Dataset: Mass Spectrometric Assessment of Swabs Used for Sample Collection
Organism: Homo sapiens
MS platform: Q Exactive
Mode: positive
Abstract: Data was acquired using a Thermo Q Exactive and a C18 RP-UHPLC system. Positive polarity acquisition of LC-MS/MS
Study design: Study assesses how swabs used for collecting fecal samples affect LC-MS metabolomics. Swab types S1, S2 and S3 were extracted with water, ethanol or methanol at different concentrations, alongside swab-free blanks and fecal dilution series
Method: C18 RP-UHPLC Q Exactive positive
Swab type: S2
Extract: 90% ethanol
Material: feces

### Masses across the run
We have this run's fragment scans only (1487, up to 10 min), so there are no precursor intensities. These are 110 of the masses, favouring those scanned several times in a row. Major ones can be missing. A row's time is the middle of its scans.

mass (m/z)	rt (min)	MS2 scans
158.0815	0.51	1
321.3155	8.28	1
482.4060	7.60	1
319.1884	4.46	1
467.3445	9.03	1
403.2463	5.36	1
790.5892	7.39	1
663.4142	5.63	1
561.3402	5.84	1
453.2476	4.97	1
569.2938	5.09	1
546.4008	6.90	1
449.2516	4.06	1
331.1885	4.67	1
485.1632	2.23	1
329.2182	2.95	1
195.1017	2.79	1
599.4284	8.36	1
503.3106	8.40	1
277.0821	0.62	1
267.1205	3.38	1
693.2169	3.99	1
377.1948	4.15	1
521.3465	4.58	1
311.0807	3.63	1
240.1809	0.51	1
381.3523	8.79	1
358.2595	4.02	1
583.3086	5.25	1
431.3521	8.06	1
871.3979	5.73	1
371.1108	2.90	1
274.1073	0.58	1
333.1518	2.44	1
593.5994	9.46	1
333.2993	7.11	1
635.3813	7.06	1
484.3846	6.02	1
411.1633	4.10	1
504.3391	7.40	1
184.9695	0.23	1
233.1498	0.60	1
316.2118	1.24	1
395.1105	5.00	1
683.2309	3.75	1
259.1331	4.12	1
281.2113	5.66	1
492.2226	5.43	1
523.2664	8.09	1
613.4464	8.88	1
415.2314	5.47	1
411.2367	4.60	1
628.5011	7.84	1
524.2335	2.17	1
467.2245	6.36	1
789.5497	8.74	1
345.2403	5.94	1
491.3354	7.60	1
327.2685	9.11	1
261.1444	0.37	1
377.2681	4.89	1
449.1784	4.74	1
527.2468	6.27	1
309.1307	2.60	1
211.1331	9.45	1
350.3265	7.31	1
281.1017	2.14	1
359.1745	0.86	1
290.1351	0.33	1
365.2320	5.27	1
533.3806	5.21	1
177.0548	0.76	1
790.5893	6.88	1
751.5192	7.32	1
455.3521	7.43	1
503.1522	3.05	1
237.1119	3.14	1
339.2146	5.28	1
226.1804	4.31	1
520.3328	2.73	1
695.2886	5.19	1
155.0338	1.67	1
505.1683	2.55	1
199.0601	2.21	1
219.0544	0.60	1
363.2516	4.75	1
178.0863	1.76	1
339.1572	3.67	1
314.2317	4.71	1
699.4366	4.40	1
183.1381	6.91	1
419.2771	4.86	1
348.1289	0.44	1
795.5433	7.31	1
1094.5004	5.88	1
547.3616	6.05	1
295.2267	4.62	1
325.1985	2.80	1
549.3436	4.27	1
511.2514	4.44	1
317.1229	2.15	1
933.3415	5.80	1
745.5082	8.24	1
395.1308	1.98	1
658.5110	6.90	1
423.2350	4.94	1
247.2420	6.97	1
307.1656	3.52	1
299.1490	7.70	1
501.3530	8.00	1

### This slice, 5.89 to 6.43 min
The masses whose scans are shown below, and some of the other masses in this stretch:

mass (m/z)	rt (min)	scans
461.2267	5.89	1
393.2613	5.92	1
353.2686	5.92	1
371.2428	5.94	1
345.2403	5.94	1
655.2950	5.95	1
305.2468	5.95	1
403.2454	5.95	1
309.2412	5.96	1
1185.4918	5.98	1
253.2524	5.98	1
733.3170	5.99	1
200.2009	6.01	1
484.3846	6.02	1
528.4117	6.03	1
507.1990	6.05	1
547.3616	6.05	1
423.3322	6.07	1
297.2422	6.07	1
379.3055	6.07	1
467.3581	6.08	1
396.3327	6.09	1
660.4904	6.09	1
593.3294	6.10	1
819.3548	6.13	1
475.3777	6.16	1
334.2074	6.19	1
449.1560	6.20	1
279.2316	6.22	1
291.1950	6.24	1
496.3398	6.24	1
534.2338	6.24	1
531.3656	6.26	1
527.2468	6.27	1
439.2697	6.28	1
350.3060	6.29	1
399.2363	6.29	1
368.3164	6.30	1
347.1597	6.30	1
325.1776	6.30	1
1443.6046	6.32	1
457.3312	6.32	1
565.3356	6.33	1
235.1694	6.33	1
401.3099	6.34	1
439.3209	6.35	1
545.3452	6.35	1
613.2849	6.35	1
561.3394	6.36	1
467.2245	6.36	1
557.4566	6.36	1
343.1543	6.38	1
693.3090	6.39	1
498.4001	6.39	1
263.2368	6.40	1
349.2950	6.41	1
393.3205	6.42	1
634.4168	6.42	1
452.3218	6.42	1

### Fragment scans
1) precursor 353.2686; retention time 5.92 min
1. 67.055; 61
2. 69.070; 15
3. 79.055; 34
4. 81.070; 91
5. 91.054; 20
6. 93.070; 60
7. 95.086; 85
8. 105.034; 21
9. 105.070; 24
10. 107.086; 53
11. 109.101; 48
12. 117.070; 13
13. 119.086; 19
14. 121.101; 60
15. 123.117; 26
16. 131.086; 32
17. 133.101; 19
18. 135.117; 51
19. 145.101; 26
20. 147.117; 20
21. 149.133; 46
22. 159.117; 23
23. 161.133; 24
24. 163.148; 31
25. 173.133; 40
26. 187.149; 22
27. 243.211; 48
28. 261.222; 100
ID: Lipid MG 18:3 (C21H36O4, [M+H]+); chains and positions are not fixed. Estimated probability 0.93.
Peak assignments:
  261.222 C18H29O+
  243.211 C18H27+
  187.149 C14H19+
  173.133 C13H17+
  163.148 C12H19+
  161.133 C12H17+
  159.117 C12H15+
  149.133 C11H17+
  147.117 C11H15+
  145.101 C11H13+
  135.117 C10H15+
  133.101 C10H13+
  131.086 C10H11+
  123.117 C9H15+
  121.101 C9H13+
  119.086 C9H11+
  117.070 C9H9+
  109.101 C8H13+
  107.086 C8H11+
  105.070 C8H9+
  105.034 C7H5O+
  95.086 C7H11+
  93.070 C7H9+
  91.054 C7H7+
  81.070 C6H9+
  79.055 C6H7+
  69.070 C5H9+
  67.055 C5H7+

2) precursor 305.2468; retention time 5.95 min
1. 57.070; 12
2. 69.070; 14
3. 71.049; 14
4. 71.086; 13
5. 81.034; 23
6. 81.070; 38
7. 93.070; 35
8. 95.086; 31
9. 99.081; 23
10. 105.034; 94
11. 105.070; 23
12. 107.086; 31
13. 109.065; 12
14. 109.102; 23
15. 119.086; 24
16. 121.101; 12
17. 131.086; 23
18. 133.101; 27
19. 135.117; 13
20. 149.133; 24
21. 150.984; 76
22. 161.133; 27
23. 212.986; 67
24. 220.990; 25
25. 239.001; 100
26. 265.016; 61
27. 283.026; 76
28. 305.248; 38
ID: Fragments with one fitting formula: 161.133 C12H17+, 149.133 C11H17+, 135.117 C10H15+, 133.101 C10H13+, 131.086 C10H11+, 121.101 C9H13+, 119.086 C9H11+, 109.102 C8H13+, 109.065 C7H9O+, 107.086 C8H11+, 105.070 C8H9+, 99.081 C6H11O+, 95.086 C7H11+, 93.070 C7H9+, 81.070 C6H9+, 81.034 C5H5O+, 71.086 C5H11+, 71.049 C4H7O+, 69.070 C5H9+, 57.070 C4H9+. No formula scored well. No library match.

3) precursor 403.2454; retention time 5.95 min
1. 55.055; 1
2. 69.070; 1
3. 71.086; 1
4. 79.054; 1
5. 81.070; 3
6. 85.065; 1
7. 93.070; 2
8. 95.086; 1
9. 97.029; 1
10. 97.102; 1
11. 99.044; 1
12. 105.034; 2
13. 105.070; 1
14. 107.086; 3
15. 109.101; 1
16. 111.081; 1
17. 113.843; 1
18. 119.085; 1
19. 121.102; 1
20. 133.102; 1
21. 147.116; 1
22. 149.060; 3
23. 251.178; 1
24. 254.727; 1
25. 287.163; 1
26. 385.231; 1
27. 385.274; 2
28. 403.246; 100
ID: Likely formula C22H36O5 ([M+Na]+, ion C22H36NaO5+). Estimated probability 1.00.
Ranked candidates for C22H36O5 [M+Na]+:
  0.26 Enisoprost, CCCCC(C)(O)CC=CC1C(O)CC(=O)C1CCC=CCCC(=O)OC
  0.04 CCCCC(O)(CO)CC=CC1CCC(=O)C1CC=CCCCC(=O)CO
  0.03 Dihomo-PGI2, CCCCCC(O)C=CC1C(O)CC2OC(=CCCCCCC(=O)O)CC21
  0.03 CCC1OC(=O)CC(O)C(C)C(O)C(C)CC(C)C(=O)C=CC(C)=CC1C
  0.64 other
Peak assignments:
  403.246 precursor
  287.163 C16H24NaO3+
  149.060 C9H9O2+
  147.116 C11H15+
  133.102 C10H13+
  121.102 C9H13+
  119.085 C9H11+
  111.081 C7H11O+
  109.101 C8H13+
  107.086 C8H11+
  105.070 C8H9+
  105.034 C7H5O+
  99.044 C5H7O2+
  97.102 C7H13+
  97.029 C5H5O2+
  95.086 C7H11+
  93.070 C7H9+
  85.065 C5H9O+
  81.070 C6H9+
  79.054 C6H7+
  71.086 C5H11+
  69.070 C5H9+
  55.055 C4H7+

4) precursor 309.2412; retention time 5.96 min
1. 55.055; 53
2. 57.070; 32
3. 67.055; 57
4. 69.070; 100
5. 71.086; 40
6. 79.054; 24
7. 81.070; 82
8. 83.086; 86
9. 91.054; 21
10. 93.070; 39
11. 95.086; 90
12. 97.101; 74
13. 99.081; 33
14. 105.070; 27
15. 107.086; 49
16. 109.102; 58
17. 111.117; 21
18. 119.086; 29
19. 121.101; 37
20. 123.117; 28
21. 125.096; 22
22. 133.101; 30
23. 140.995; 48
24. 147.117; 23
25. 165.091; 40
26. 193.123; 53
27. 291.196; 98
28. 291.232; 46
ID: The ion is C19H33O3+. Estimated probability 1.00.
Peak assignments:
  291.232 C19H31O2+
  193.123 C12H17O2+
  165.091 C10H13O2+
  147.117 C11H15+
  133.101 C10H13+
  125.096 C8H13O+
  123.117 C9H15+
  121.101 C9H13+
  119.086 C9H11+
  111.117 C8H15+
  109.102 C8H13+
  107.086 C8H11+
  105.070 C8H9+
  99.081 C6H11O+
  97.101 C7H13+
  95.086 C7H11+
  93.070 C7H9+
  91.054 C7H7+
  83.086 C6H11+
  81.070 C6H9+
  79.054 C6H7+
  71.086 C5H11+
  69.070 C5H9+
  67.055 C5H7+
  57.070 C4H9+
  55.055 C4H7+

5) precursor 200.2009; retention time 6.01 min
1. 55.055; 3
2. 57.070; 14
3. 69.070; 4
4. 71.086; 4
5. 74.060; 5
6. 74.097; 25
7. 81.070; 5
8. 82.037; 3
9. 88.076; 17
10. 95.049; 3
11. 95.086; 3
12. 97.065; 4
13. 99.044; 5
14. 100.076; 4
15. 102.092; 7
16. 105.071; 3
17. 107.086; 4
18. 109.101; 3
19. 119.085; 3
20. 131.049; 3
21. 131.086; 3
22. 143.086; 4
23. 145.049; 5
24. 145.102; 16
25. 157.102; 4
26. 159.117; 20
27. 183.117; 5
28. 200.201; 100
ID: Likely formula C12H25NO ([M+H]+, ion C12H26NO+). Estimated probability 0.90.
Ranked candidates for C12H25NO [M+H]+:
  0.22 N,N-diethyloctanamide, CCCCCCCC(=O)N(CC)CC
  0.16 Dodecanamide, CCCCCCCCCCCC(N)=O
  0.62 other
Peak assignments:
  200.201 precursor
  109.101 C8H13+
  107.086 C8H11+
  102.092 C5H12NO+
  100.076 C5H10NO+
  97.065 C6H9O+
  95.086 C7H11+
  88.076 C4H10NO+
  81.070 C6H9+
  74.097 C4H12N+
  74.060 C3H8NO+
  71.086 C5H11+
  69.070 C5H9+
  57.070 C4H9+
  55.055 C4H7+

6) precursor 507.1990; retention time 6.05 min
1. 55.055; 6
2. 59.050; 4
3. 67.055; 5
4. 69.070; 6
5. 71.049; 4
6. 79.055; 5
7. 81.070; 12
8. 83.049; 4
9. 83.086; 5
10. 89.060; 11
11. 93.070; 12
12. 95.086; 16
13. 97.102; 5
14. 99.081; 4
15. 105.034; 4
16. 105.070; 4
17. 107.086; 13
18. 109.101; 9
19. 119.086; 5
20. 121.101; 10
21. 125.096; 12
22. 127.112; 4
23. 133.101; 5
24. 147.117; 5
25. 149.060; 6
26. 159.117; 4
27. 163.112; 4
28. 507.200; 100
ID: Fragments with one fitting formula: 163.112 C11H15O+, 159.117 C12H15+, 147.117 C11H15+, 133.101 C10H13+, 127.112 C8H15O+, 125.096 C8H13O+, 121.101 C9H13+, 119.086 C9H11+, 109.101 C8H13+, 107.086 C8H11+, 105.070 C8H9+, 99.081 C6H11O+, 97.102 C7H13+, 95.086 C7H11+, 93.070 C7H9+, 89.060 C4H9O2+, 83.086 C6H11+, 83.049 C5H7O+, 81.070 C6H9+, 79.055 C6H7+, 71.049 C4H7O+, 69.070 C5H9+, 67.055 C5H7+, 59.050 C3H7O+, 55.055 C4H7+. Often a marker: 89.060 (polyethylene glycol unit); isomers are possible. No formula scored well. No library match.

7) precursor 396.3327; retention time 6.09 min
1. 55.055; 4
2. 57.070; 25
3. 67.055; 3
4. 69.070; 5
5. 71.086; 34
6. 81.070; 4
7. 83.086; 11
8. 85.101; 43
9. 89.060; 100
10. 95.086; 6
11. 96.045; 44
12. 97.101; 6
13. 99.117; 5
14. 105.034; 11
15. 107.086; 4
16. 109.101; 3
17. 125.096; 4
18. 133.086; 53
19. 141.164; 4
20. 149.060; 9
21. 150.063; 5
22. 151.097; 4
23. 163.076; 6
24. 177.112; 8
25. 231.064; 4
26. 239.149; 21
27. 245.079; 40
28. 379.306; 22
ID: The ion is C20H46NO6+. Estimated probability 0.99. Likely class: Organooxygen compounds.
Peak assignments:
  379.306 C20H43O6+
  239.149 C10H23O6+
  177.112 C8H17O4+
  151.097 C6H15O4+
  133.086 C6H13O3+
  125.096 C8H13O+
  107.086 C8H11+
  105.034 C7H5O+
  99.117 C7H15+
  97.101 C7H13+
  95.086 C7H11+
  89.060 C4H9O2+
  85.101 C6H13+
  83.086 C6H11+
  71.086 C5H11+
  69.070 C5H9+
  57.070 C4H9+

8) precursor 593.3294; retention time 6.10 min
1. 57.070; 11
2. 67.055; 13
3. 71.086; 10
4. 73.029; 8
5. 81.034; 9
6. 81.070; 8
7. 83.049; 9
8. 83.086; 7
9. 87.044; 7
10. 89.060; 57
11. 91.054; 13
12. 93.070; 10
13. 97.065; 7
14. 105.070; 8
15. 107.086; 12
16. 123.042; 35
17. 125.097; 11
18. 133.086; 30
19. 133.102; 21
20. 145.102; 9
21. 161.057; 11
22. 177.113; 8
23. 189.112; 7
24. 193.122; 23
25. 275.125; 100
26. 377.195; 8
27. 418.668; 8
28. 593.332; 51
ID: Fragments with one fitting formula: 145.102 C11H13+, 133.102 C10H13+, 133.086 C6H13O3+, 125.097 C8H13O+, 107.086 C8H11+, 105.070 C8H9+, 97.065 C6H9O+, 93.070 C7H9+, 91.054 C7H7+, 89.060 C4H9O2+, 87.044 C4H7O2+, 83.086 C6H11+, 83.049 C5H7O+, 81.070 C6H9+, 81.034 C5H5O+, 73.029 C3H5O2+, 71.086 C5H11+, 67.055 C5H7+, 57.070 C4H9+. Often a marker: 133.086 (polyethylene glycol unit), 89.060 (polyethylene glycol unit); isomers are possible. Candidate ion formulas, none certain: C30H50NaO10+ 0.26. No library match.

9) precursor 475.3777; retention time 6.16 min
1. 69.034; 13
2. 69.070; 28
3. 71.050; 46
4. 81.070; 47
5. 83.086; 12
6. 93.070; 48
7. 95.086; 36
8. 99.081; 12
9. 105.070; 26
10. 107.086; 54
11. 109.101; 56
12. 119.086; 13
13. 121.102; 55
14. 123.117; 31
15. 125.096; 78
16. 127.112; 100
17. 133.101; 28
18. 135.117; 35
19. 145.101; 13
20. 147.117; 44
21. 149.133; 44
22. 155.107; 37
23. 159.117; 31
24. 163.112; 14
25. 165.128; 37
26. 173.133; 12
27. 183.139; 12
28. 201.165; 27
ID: The ion is C30H51O4+. Estimated probability 1.00. Likely class: Prenol lipids.
Peak assignments:
  201.165 C15H21+
  183.139 C11H19O2+
  173.133 C13H17+
  165.128 C11H17O+
  163.112 C11H15O+
  159.117 C12H15+
  155.107 C9H15O2+
  149.133 C11H17+
  147.117 C11H15+
  145.101 C11H13+
  135.117 C10H15+
  133.101 C10H13+
  127.112 C8H15O+
  125.096 C8H13O+
  123.117 C9H15+
  121.102 C9H13+
  119.086 C9H11+
  109.101 C8H13+
  107.086 C8H11+
  105.070 C8H9+
  99.081 C6H11O+
  95.086 C7H11+
  93.070 C7H9+
  83.086 C6H11+
  81.070 C6H9+
  71.050 C4H7O+
  69.070 C5H9+
  69.034 C4H5O+

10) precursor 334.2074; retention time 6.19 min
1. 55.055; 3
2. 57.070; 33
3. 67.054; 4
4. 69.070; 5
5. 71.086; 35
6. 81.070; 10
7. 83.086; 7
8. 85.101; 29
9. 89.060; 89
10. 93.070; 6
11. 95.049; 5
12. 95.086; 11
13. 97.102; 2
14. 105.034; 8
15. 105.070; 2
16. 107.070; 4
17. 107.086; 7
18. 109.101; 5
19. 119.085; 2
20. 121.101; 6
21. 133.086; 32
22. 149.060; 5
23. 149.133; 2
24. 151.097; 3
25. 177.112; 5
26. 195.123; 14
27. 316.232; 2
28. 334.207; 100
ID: Fragments with one fitting formula: 133.086 C6H13O3+, 121.101 C9H13+, 109.101 C8H13+, 107.086 C8H11+, 107.070 C4H11O3+, 95.086 C7H11+, 93.070 C7H9+, 89.060 C4H9O2+, 85.101 C6H13+, 83.086 C6H11+, 81.070 C6H9+, 71.086 C5H11+, 69.070 C5H9+, 57.070 C4H9+. Often a marker: 133.086 (polyethylene glycol unit), 89.060 (polyethylene glycol unit); isomers are possible. No formula scored well. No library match.

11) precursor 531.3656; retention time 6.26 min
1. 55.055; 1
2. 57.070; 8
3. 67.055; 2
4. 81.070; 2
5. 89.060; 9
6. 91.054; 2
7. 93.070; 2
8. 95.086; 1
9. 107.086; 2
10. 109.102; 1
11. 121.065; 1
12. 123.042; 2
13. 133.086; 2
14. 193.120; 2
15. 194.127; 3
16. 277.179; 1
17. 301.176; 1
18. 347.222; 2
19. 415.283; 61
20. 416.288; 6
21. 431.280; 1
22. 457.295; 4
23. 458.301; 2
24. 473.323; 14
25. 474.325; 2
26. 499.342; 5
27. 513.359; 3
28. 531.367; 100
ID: Likely formula C30H52O6 ([M+Na]+, ion C30H52NaO6+). Estimated probability 0.99.
Ranked candidates for C30H52O6 [M+Na]+:
  0.07 CC1CCC(=O)C(C)(CCC(O)C(C)(C)O)C1CCC1(C)C(C)CCC2OC3(O)CCC21OC3(C)C
  0.05 CC1=C(CCC2C(C)(O)CCC3OC(C)(C)C(O)CCC32C)C(C)(CC=CC(C)(C)OO)C(O)CC1
  0.88 other
Peak assignments:
  531.367 precursor
  499.342 C29H48NaO5+
  473.323 C27H46NaO5+
  457.295 C26H42NaO5+
  415.283 C24H40NaO4+
  57.070 C4H9+

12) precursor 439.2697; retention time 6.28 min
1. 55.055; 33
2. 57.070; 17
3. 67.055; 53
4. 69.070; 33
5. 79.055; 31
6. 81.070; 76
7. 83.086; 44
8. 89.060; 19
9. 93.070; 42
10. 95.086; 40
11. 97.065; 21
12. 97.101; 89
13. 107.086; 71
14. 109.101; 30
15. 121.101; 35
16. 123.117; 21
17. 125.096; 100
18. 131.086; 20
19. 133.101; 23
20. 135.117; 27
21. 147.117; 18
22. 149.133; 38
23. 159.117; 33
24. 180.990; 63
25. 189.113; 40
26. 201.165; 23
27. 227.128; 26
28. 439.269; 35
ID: Ion formula probably C24H39O7+. Estimated probability 0.74.
Peak assignments:
  439.269 precursor
  227.128 C12H19O4+
  201.165 C15H21+
  189.113 C9H17O4+
  159.117 C12H15+
  149.133 C11H17+
  147.117 C11H15+
  135.117 C10H15+
  133.101 C10H13+
  131.086 C10H11+
  125.096 C8H13O+
  123.117 C9H15+
  121.101 C9H13+
  109.101 C8H13+
  107.086 C8H11+
  97.101 C7H13+
  97.065 C6H9O+
  95.086 C7H11+
  93.070 C7H9+
  83.086 C6H11+
  81.070 C6H9+
  79.055 C6H7+
  69.070 C5H9+
  67.055 C5H7+
  57.070 C4H9+
  55.055 C4H7+

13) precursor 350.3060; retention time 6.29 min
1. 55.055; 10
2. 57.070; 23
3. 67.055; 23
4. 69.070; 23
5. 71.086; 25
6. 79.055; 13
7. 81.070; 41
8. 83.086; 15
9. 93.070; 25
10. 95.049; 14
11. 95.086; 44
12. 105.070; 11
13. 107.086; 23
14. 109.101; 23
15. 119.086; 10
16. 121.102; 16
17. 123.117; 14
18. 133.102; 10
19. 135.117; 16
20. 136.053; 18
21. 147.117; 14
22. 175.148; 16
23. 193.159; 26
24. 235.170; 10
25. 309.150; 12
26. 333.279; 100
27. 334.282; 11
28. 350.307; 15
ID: The ion is C22H40NO2+. Estimated probability 1.00.
Peak assignments:
  350.307 precursor
  333.279 C22H37O2+
  235.170 C15H23O2+
  193.159 C13H21O+
  175.148 C13H19+
  147.117 C11H15+
  136.053 C8H8O2+•
  135.117 C10H15+
  133.102 C10H13+
  123.117 C9H15+
  121.102 C9H13+
  119.086 C9H11+
  109.101 C8H13+
  107.086 C8H11+
  105.070 C8H9+
  95.086 C7H11+
  95.049 C6H7O+
  93.070 C7H9+
  83.086 C6H11+
  81.070 C6H9+
  79.055 C6H7+
  71.086 C5H11+
  69.070 C5H9+
  67.055 C5H7+
  57.070 C4H9+
  55.055 C4H7+

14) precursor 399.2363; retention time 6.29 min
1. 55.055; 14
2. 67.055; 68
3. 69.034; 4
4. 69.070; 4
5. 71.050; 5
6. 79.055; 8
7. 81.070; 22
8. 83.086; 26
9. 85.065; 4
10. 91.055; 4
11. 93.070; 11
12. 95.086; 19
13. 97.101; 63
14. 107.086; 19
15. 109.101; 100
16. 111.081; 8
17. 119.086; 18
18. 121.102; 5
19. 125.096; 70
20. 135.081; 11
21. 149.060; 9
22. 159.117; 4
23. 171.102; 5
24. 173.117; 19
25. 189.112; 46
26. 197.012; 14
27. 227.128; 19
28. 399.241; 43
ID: Ion formula probably C21H35O7+. This scan alone may not settle the call. Estimated probability 0.72.
Peak assignments:
  399.241 precursor
  227.128 C12H19O4+
  189.112 C9H17O4+
  173.117 C9H17O3+
  171.102 C9H15O3+
  159.117 C12H15+
  149.060 C9H9O2+
  135.081 C9H11O+
  125.096 C8H13O+
  121.102 C9H13+
  119.086 C9H11+
  111.081 C7H11O+
  109.101 C8H13+
  107.086 C8H11+
  97.101 C7H13+
  95.086 C7H11+
  93.070 C7H9+
  91.055 C7H7+
  85.065 C5H9O+
  83.086 C6H11+
  81.070 C6H9+
  79.055 C6H7+
  71.050 C4H7O+
  69.070 C5H9+
  69.034 C4H5O+
  67.055 C5H7+
  55.055 C4H7+

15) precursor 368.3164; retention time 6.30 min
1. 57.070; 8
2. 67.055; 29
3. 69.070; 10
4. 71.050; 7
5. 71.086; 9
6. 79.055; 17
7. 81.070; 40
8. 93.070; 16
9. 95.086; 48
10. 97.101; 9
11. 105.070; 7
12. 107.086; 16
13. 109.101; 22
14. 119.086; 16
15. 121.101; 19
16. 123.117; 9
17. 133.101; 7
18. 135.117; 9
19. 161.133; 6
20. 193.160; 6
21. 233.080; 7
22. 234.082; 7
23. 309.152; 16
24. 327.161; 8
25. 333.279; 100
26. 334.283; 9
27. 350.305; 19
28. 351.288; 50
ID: Likely formula C22H38O3 ([M+NH4]+, ion C22H42NO3+). Estimated probability 0.95.
Peak assignments:
  351.288 C22H39O3+
  350.305 C22H40NO2+
  333.279 C22H37O2+
  161.133 C12H17+
  135.117 C10H15+
  133.101 C10H13+
  123.117 C9H15+
  121.101 C9H13+
  119.086 C9H11+
  109.101 C8H13+
  107.086 C8H11+
  105.070 C8H9+
  97.101 C7H13+
  95.086 C7H11+
  93.070 C7H9+
  81.070 C6H9+
  79.055 C6H7+
  71.086 C5H11+
  71.050 C4H7O+
  69.070 C5H9+
  67.055 C5H7+
  57.070 C4H9+

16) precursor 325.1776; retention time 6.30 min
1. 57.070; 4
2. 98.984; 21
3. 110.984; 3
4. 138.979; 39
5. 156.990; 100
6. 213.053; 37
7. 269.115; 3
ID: Likely formula C14H29O6P ([M+H]+, ion C14H30O6P+). Estimated probability 0.90. Likely class: Organic phosphonic acids and derivatives.
Peak assignments:
  213.053 C6H14O6P+
  156.990 C2H6O6P+
  138.979 C2H4O5P+
  98.984 H4O4P+

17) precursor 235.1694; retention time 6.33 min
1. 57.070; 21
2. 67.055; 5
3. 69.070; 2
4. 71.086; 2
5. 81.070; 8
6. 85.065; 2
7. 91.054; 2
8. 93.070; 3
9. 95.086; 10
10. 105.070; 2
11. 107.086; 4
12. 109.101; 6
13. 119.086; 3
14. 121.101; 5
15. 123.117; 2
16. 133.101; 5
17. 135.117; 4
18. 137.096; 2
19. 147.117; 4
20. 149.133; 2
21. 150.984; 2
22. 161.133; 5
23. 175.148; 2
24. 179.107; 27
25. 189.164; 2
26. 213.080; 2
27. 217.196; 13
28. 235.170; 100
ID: Likely formula C15H22O2 ([M+H]+, ion C15H23O2+). Estimated probability 0.98.
Ranked candidates for C15H22O2 [M+H]+:
  0.22 3,5-Ditert-butyl-4-hydroxybenzaldehyde, CC(C)(C)c1cc(C=O)cc(C(C)(C)C)c1O
  0.13 3,5-Di-tert-butylsalicylaldehyde, CC(C)(C)c1cc(C=O)c(O)c(C(C)(C)C)c1
  0.04 3,5-Di-tert-butylbenzoic acid, CC(C)(C)c1cc(C(=O)O)cc(C(C)(C)C)c1
  0.61 other
Peak assignments:
  235.170 precursor
  189.164 C14H21+
  179.107 C11H15O2+
  175.148 C13H19+
  161.133 C12H17+
  149.133 C11H17+
  147.117 C11H15+
  137.096 C9H13O+
  135.117 C10H15+
  133.101 C10H13+
  123.117 C9H15+
  121.101 C9H13+
  119.086 C9H11+
  109.101 C8H13+
  107.086 C8H11+
  105.070 C8H9+
  95.086 C7H11+
  93.070 C7H9+
  91.054 C7H7+
  85.065 C5H9O+
  81.070 C6H9+
  71.086 C5H11+
  69.070 C5H9+
  67.055 C5H7+
  57.070 C4H9+

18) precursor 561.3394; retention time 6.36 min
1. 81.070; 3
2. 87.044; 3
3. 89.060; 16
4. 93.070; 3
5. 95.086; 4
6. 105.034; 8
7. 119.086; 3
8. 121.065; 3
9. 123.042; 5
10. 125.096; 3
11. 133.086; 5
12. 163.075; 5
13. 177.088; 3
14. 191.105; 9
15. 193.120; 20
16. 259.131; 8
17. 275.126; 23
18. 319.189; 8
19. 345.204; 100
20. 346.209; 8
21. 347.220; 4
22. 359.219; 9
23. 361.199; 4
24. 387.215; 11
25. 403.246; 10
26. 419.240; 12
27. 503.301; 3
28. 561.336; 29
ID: Likely formula C30H50O8 ([M+Na]+, ion C30H50NaO8+). Estimated probability 0.92.
Peak assignments:
  561.336 precursor
  419.240 C22H36NaO6+
  403.246 C22H36NaO5+
  387.215 C21H32NaO5+
  361.199 C19H30NaO5+
  359.219 C20H32NaO4+
  345.204 C19H30NaO4+
  319.189 C17H28NaO4+
  275.126 C14H20NaO4+
  259.131 C14H20NaO3+
  193.120 C10H18NaO2+
  191.105 C10H16NaO2+
  163.075 C10H11O2+
  123.042 C5H8NaO2+
  105.034 C7H5O+
  95.086 C7H11+

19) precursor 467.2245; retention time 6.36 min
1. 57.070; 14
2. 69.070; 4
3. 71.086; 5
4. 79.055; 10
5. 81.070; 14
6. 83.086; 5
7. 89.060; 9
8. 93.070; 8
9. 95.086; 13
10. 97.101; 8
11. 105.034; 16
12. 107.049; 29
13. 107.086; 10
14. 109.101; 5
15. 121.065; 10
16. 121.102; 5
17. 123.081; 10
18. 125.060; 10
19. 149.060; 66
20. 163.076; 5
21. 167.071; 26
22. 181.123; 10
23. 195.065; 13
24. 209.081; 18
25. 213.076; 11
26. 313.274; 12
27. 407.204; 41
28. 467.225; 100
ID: Neutral losses: C2H4O2 to 407.204. Fragments with one fitting formula: 125.060 C7H9O2+, 123.081 C8H11O+, 121.102 C9H13+, 121.065 C8H9O+, 109.101 C8H13+, 107.086 C8H11+, 107.049 C7H7O+, 97.101 C7H13+, 95.086 C7H11+, 93.070 C7H9+, 89.060 C4H9O2+, 83.086 C6H11+, 81.070 C6H9+, 79.055 C6H7+, 71.086 C5H11+, 69.070 C5H9+, 57.070 C4H9+. Candidate ion formulas, none certain: C19H35N2O11+ 0.26. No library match.

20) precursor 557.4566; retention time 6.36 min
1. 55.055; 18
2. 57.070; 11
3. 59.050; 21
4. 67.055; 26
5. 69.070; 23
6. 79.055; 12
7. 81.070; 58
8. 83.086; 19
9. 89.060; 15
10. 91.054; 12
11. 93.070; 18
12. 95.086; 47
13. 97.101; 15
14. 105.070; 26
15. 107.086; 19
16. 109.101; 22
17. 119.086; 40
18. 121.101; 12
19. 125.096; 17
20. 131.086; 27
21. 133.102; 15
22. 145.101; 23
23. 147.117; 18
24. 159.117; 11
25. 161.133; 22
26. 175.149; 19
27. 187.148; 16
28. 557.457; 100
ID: The ion is C36H61O4+. Estimated probability 1.00. Likely class: Fatty Acyls.
Peak assignments:
  557.457 precursor
  187.148 C14H19+
  175.149 C13H19+
  161.133 C12H17+
  159.117 C12H15+
  147.117 C11H15+
  145.101 C11H13+
  133.102 C10H13+
  131.086 C10H11+
  125.096 C8H13O+
  121.101 C9H13+
  119.086 C9H11+
  109.101 C8H13+
  107.086 C8H11+
  105.070 C8H9+
  97.101 C7H13+
  95.086 C7H11+
  93.070 C7H9+
  91.054 C7H7+
  83.086 C6H11+
  81.070 C6H9+
  79.055 C6H7+
  69.070 C5H9+
  67.055 C5H7+
  59.050 C3H7O+
  57.070 C4H9+
  55.055 C4H7+

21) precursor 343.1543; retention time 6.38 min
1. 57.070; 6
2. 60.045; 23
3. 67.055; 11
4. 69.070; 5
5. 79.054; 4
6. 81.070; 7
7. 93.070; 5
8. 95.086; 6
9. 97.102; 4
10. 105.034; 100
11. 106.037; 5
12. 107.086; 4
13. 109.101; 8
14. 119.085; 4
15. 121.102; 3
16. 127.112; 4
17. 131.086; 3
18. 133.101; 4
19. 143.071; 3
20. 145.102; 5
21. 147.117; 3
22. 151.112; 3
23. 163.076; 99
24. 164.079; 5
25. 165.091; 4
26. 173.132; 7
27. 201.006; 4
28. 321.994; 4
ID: The ion is C20H23O5+. Estimated probability 0.99. Likely class: Benzene and substituted derivatives.
Peak assignments:
  173.132 C13H17+
  163.076 C10H11O2+
  145.102 C11H13+
  127.112 C8H15O+
  119.085 C9H11+
  109.101 C8H13+
  107.086 C8H11+
  105.034 C7H5O+
  95.086 C7H11+
  93.070 C7H9+
  81.070 C6H9+
  79.054 C6H7+
  69.070 C5H9+
  67.055 C5H7+
  57.070 C4H9+

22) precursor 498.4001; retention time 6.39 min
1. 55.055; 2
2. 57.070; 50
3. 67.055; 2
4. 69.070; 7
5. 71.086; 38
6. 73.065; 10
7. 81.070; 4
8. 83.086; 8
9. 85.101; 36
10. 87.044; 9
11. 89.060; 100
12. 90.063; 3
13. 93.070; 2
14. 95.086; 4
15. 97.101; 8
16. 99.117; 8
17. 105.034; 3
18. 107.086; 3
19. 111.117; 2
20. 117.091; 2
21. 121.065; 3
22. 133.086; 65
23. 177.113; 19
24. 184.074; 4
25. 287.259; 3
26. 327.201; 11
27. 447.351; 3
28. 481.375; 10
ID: Likely formula C25H52O8 ([M+NH4]+, ion C25H56NO8+). Estimated probability 0.98. Likely class: Organooxygen compounds.
Ranked candidates for C25H52O8 [M+NH4]+:
  0.47 CCCCCCCCCCCOCCOCCOCCOCCOCCOCCOCCO
  0.53 other
Peak assignments:
  481.375 C25H53O8+
  327.201 C14H31O8+
  177.113 C8H17O4+
  133.086 C6H13O3+
  99.117 C7H15+
  97.101 C7H13+
  95.086 C7H11+
  89.060 C4H9O2+
  87.044 C4H7O2+
  85.101 C6H13+
  83.086 C6H11+
  73.065 C4H9O+
  71.086 C5H11+
  69.070 C5H9+
  57.070 C4H9+

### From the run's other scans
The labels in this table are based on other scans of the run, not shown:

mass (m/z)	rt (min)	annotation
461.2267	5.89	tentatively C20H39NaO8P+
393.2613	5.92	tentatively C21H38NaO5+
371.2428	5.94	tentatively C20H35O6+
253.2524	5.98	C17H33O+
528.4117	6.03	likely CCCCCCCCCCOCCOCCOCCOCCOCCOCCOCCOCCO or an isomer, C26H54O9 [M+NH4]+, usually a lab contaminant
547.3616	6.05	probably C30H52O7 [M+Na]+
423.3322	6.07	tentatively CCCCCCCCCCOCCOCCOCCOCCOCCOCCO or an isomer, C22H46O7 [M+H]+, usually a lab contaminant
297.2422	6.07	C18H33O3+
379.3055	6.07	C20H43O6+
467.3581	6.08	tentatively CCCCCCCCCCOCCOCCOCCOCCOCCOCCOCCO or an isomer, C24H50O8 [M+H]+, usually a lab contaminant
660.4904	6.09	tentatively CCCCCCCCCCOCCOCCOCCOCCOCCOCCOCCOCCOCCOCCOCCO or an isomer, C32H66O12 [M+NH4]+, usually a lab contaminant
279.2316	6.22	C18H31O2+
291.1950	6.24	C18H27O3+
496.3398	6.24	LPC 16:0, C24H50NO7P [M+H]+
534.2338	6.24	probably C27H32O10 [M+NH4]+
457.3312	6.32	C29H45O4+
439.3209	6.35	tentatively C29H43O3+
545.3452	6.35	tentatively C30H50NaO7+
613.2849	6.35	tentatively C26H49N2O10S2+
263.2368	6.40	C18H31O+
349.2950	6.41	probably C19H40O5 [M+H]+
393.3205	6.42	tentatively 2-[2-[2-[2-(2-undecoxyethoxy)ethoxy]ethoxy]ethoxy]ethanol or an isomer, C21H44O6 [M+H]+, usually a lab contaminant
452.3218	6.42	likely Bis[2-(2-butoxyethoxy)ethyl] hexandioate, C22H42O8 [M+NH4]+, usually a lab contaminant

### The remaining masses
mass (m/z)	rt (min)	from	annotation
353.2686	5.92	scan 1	MG 18:3, C21H36O4 [M+H]+
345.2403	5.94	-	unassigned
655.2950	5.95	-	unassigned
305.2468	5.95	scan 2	unassigned
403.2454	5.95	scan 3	probably C22H36O5 [M+Na]+
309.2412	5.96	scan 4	C19H33O3+
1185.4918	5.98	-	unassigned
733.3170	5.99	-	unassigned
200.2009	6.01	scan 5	probably C12H25NO [M+H]+
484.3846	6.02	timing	probably [M+NH4]+ of the molecule that gives 467.3581 (tentatively CCCCCCCCCCOCCOCCOCCOCCOCCOCCOCCO or an isomer), usually a lab contaminant
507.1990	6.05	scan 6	unassigned
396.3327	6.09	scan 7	C20H46NO6+, in a PEG-type series, so probably a contaminant
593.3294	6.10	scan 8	unassigned
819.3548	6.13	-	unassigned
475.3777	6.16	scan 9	C30H51O4+
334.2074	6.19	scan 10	unassigned
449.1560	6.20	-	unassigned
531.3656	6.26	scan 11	probably C30H52O6 [M+Na]+
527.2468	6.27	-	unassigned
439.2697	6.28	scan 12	tentatively C24H39O7+
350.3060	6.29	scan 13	C22H40NO2+
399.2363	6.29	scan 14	tentatively C21H35O7+
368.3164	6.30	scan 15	probably C22H38O3 [M+NH4]+
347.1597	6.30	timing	probably [M+Na]+ of the molecule that gives 325.1776 (C14H29O6P)
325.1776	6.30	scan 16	probably C14H29O6P [M+H]+
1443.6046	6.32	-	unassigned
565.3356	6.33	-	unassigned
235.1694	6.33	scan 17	probably C15H22O2 [M+H]+
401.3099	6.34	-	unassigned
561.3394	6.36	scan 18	probably C30H50O8 [M+Na]+
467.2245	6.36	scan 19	unassigned
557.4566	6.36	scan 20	C36H61O4+
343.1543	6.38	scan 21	C20H23O5+
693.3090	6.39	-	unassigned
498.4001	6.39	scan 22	probably C25H52O8 [M+NH4]+
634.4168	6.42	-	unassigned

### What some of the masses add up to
- At 6.08 min, 2 masses probably come from one molecule, tentatively CCCCCCCCCCOCCOCCOCCOCCOCCOCCOCCO or an isomer (C24H50O8), usually a lab contaminant: 467.3581 [M+H]+ and 484.3846 [M+NH4]+.
- At 6.30 min, 2 masses probably come from one molecule, C14H29O6P: 325.1776 [M+H]+ and 347.1597 [M+Na]+.